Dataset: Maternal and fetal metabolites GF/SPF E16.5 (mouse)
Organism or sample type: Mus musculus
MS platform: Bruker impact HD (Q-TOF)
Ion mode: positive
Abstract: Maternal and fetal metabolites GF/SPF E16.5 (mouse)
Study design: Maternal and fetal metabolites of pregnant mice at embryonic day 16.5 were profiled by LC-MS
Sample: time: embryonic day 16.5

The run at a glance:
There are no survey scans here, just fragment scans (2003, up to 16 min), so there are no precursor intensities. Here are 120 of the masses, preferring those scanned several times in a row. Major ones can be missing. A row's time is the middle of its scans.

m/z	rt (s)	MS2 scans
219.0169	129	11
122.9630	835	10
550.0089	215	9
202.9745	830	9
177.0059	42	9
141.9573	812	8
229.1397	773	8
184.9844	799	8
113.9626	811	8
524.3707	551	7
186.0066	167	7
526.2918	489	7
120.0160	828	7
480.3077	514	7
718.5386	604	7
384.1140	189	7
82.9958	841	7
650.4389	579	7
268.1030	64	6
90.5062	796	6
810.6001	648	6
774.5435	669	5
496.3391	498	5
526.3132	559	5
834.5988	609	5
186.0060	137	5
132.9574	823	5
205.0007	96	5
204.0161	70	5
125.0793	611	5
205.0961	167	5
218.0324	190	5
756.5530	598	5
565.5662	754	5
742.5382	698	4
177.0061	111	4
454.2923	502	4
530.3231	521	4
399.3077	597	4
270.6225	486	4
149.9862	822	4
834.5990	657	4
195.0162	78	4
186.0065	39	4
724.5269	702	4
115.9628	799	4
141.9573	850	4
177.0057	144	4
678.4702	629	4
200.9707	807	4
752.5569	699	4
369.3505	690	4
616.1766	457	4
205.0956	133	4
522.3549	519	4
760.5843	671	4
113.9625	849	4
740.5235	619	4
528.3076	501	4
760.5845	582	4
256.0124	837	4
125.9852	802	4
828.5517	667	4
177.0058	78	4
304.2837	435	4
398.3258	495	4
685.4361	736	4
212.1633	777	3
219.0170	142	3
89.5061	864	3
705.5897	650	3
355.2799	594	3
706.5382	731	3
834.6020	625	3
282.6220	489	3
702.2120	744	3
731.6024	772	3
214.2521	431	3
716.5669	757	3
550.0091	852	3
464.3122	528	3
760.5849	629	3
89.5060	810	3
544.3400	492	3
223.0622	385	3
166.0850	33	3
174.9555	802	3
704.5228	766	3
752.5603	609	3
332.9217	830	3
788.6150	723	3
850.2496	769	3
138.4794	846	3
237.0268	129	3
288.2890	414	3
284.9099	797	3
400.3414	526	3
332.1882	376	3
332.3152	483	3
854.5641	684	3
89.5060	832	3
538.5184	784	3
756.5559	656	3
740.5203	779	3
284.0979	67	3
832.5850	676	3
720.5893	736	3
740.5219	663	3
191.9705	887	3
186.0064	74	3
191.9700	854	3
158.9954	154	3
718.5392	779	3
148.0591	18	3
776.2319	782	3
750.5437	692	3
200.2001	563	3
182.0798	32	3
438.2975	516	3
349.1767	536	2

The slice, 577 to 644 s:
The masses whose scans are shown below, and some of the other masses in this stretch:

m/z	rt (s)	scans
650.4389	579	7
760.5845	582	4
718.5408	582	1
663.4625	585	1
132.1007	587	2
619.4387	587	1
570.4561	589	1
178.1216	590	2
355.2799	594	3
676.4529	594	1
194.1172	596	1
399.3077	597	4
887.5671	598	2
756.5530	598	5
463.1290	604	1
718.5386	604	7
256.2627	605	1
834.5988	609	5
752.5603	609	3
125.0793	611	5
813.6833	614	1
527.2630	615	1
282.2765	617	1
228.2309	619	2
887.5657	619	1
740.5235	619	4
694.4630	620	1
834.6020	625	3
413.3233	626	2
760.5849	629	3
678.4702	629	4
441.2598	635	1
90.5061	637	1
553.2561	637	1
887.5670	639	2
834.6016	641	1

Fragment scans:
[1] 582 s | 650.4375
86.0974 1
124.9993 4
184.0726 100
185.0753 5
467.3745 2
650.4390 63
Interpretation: A weak lead: PC 25:1;O, C33H64NO9P, [M+H]+. Estimated probability 0.54.
Fragment ions:
- m/z 124.9993 C2H6O4P+
- m/z 184.0726 C5H15NO4P+
- m/z 650.4390 precursor

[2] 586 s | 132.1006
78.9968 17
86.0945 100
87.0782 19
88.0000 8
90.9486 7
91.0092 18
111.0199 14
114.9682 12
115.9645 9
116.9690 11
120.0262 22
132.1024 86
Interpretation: Neutral losses: CH3NO to 87.0782, CH2O2 to 86.0945. Formula: undetermined. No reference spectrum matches.

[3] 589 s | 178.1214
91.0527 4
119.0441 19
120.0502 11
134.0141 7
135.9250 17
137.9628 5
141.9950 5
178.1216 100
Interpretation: Best ion formula, uncertain: C11H16NO+. A better scan would help confirm this.

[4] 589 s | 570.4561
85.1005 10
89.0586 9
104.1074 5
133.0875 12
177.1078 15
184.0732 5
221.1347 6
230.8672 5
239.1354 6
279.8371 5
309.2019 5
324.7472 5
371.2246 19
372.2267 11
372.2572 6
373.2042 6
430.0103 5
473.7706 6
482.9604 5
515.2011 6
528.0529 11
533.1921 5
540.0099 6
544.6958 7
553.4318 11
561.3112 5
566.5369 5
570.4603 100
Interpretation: Best ion formula, uncertain: C29H64NO9+.

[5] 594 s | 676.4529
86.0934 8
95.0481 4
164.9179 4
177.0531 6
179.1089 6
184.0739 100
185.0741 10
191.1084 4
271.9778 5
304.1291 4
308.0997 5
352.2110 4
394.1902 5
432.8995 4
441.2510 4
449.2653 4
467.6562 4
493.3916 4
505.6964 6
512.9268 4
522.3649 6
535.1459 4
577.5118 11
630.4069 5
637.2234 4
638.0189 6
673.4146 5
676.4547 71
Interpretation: Best ion formula, uncertain: C35H67NO9P+. Estimated probability 0.76. Class: Glycerophospholipids.
Fragment ions:
- m/z 95.0481 C6H7O+
- m/z 177.0531 C10H9O3+
- m/z 304.1291 C13H23NO5P+
- m/z 630.4069 C33H61NO8P+ (C2H6O lost)
- m/z 676.4547 precursor

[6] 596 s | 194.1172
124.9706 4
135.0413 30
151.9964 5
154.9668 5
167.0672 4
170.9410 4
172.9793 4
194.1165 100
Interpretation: Best ion formula, uncertain: C11H16NO2+.

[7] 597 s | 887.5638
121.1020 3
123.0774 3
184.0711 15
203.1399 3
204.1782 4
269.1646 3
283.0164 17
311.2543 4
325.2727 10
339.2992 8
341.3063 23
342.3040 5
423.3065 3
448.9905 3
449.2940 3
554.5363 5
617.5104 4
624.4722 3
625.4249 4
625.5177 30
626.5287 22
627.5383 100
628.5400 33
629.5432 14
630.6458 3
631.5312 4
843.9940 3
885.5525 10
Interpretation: Best ion formula, uncertain: C47H84O13P+.

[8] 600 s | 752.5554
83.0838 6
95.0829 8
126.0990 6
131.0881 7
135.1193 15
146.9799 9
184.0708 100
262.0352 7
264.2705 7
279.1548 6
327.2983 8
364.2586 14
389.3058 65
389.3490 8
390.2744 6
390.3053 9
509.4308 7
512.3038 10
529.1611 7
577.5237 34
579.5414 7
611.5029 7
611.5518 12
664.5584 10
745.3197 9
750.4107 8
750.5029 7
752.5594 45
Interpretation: Best ion formula, uncertain: C43H79NO7P+. Estimated probability 0.62. Class: Glycerophospholipids.
Fragment ions:
- m/z 364.2586 C18H39NO4P+
- m/z 389.3058 C25H41O3+
- m/z 390.2744 C20H41NO4P+
- m/z 577.5237 C40H67NO+•
- m/z 611.5518 C38H76O3P+
- m/z 752.5594 precursor

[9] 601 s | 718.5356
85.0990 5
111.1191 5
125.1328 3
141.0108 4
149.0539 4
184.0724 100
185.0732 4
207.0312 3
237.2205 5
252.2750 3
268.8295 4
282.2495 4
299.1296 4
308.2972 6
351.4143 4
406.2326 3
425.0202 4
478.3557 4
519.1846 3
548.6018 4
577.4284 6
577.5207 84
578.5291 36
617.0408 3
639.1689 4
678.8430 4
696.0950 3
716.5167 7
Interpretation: The ion is C39H77NO8P+. Estimated probability 1.00.
Fragment ions:
- m/z 184.0724 C5H15NO4P+
- m/z 237.2205 C16H29O+
- m/z 577.5207 C37H69O4+
- m/z 578.5291 C33H73NO4P+

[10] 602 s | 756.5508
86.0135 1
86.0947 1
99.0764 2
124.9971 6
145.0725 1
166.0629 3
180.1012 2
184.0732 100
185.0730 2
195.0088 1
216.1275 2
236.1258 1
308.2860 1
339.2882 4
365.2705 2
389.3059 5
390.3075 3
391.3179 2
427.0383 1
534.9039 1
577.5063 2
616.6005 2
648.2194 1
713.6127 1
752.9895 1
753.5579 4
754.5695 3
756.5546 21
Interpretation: Fragments are those of a phosphatidylcholine. Mass fits PC 34:3, C42H78NO8P, as [M+H]+.
Fragment ions:
- m/z 184.0732 C5H15NO4P+
- m/z 339.2882 C21H39O3+
- m/z 756.5546 precursor

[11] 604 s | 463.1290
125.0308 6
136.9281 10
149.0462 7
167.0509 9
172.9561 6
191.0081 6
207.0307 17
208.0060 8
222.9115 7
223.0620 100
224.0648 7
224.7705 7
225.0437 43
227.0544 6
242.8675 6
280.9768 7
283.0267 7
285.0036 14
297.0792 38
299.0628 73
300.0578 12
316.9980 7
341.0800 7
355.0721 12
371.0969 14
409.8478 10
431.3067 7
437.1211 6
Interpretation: Likely siloxane background ion. Estimated probability 0.89.

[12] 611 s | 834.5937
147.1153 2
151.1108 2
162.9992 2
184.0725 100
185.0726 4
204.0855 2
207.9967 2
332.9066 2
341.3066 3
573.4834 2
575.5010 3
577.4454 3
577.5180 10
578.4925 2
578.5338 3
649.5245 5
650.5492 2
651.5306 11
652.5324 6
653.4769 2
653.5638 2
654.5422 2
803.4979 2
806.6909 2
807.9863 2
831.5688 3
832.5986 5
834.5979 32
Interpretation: Ion C48H85NO8P+, likely [M+H]+ of C48H84NO8P; structure open. Estimated probability 0.92. Class: Glycerophospholipids.
Fragment ions:
- m/z 184.0725 C5H15NO4P+
- m/z 577.5180 C37H69O4+
- m/z 834.5979 precursor

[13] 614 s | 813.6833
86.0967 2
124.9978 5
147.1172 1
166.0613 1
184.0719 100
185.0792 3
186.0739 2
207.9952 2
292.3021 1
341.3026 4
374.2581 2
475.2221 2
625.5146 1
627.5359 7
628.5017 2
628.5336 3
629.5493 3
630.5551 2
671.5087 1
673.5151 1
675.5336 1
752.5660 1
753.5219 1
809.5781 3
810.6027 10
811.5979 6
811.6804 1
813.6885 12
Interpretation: Fragments are those of a sphingomyelin. Mass fits SM 42:2;O2, C47H93N2O6P, as [M+H]+.
Fragment ions:
- m/z 124.9978 C4HN2O3+
- m/z 184.0719 C5H15NO4P+
- m/z 341.3026 C21H41O3+
- m/z 813.6885 precursor

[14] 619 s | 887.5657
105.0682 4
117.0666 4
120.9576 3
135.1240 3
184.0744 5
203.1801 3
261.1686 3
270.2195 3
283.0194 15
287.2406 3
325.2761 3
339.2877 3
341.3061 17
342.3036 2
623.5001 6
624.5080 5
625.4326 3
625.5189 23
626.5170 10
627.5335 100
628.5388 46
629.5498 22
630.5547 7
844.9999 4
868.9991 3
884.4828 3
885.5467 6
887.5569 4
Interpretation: Ion C47H84O13P+, likely [M+H]+ of C47H83O13P; structure open. Estimated probability 0.92.
Fragment ions:
- m/z 283.0194 C8H12O9P+
- m/z 341.3061 C21H41O3+
- m/z 627.5335 C41H71O4+
- m/z 629.5498 C41H73O4+
- m/z 887.5569 precursor

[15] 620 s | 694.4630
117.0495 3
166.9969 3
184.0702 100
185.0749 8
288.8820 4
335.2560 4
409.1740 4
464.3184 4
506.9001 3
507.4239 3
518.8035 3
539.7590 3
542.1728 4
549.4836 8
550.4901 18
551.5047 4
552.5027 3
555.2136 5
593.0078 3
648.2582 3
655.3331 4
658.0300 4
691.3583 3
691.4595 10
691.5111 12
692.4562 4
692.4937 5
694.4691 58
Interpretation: Best ion formula, uncertain: C35H69NO10P+.

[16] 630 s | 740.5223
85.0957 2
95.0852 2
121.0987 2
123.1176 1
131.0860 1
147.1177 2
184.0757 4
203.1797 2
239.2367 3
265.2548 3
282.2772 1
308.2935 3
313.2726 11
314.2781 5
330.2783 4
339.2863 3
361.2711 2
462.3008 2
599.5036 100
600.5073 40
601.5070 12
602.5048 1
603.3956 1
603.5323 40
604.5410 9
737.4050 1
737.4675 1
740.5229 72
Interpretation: phosphatidylethanolamine; PE 36:4; C41H74NO8P; [M+H]+.
Fragment ions:
- m/z 313.2726 C19H37O3+
- m/z 599.5036 C39H67O4+
- m/z 603.5323 C39H71O4+
- m/z 740.5229 precursor

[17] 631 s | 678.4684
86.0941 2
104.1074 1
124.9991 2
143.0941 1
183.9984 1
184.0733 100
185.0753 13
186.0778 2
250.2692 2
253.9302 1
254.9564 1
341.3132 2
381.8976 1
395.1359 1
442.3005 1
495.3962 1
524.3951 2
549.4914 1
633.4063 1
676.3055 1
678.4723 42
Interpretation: Likely the lipid PC 27:1;O (C35H68NO9P, [M+H]+). Estimated probability 0.70.
Fragment ions:
- m/z 184.0733 C5H15NO4P+
- m/z 678.4723 precursor

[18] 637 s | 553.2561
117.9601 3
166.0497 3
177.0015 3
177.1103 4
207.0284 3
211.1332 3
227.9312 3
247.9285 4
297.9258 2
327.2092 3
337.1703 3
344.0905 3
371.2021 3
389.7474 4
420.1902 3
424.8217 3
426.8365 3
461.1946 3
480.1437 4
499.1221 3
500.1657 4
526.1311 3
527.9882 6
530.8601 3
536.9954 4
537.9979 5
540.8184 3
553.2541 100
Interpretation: Best ion formula, uncertain: C33H38NaO6+. Another ion of the same compound would help confirm this.

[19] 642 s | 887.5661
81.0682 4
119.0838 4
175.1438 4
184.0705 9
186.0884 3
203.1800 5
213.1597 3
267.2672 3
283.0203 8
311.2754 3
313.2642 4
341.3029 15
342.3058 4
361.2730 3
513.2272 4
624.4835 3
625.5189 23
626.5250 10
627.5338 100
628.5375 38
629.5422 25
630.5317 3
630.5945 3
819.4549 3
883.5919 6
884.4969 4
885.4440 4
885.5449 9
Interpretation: Ion C47H84O13P+, likely [M+H]+ of C47H83O13P; structure open. Estimated probability 0.73.
Fragment ions:
- m/z 203.1800 C15H23+
- m/z 283.0203 C8H12O9P+
- m/z 341.3029 C21H41O3+
- m/z 627.5338 C41H71O4+

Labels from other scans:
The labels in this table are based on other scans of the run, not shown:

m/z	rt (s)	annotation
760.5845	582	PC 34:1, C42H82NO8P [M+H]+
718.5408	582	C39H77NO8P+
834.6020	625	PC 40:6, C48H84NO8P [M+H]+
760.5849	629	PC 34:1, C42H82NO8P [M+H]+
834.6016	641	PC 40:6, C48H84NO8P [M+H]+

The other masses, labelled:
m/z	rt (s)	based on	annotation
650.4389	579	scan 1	tentatively PC 25:1;O, C33H64NO9P [M+H]+
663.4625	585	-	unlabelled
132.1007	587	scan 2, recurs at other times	unlabelled (perhaps background, or a peak's tail)
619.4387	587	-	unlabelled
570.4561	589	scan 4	tentatively C29H64NO9+
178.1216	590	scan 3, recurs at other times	tentatively C11H16NO+ (perhaps background, or a peak's tail)
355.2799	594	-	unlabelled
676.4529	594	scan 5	tentatively C35H67NO9P+
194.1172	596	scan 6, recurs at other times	tentatively C11H16NO2+ (perhaps background, or a peak's tail)
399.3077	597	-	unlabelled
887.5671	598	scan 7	tentatively C47H84O13P+
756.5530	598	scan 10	PC 34:3, C42H78NO8P [M+H]+
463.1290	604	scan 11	probably a siloxane background ion
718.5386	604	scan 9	C39H77NO8P+
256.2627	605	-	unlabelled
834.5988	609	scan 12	probably C48H84NO8P [M+H]+
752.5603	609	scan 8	tentatively C43H79NO7P+
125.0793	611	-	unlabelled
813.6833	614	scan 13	SM 42:2;O2, C47H93N2O6P [M+H]+
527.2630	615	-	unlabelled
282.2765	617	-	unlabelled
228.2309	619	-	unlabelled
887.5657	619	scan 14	probably C47H83O13P [M+H]+
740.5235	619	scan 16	PE 36:4, C41H74NO8P [M+H]+
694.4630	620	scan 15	tentatively C35H69NO10P+
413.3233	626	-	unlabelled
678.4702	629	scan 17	likely PC 27:1;O, C35H68NO9P [M+H]+
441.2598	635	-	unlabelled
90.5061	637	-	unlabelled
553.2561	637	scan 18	tentatively C33H38NaO6+
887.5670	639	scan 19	probably C47H83O13P [M+H]+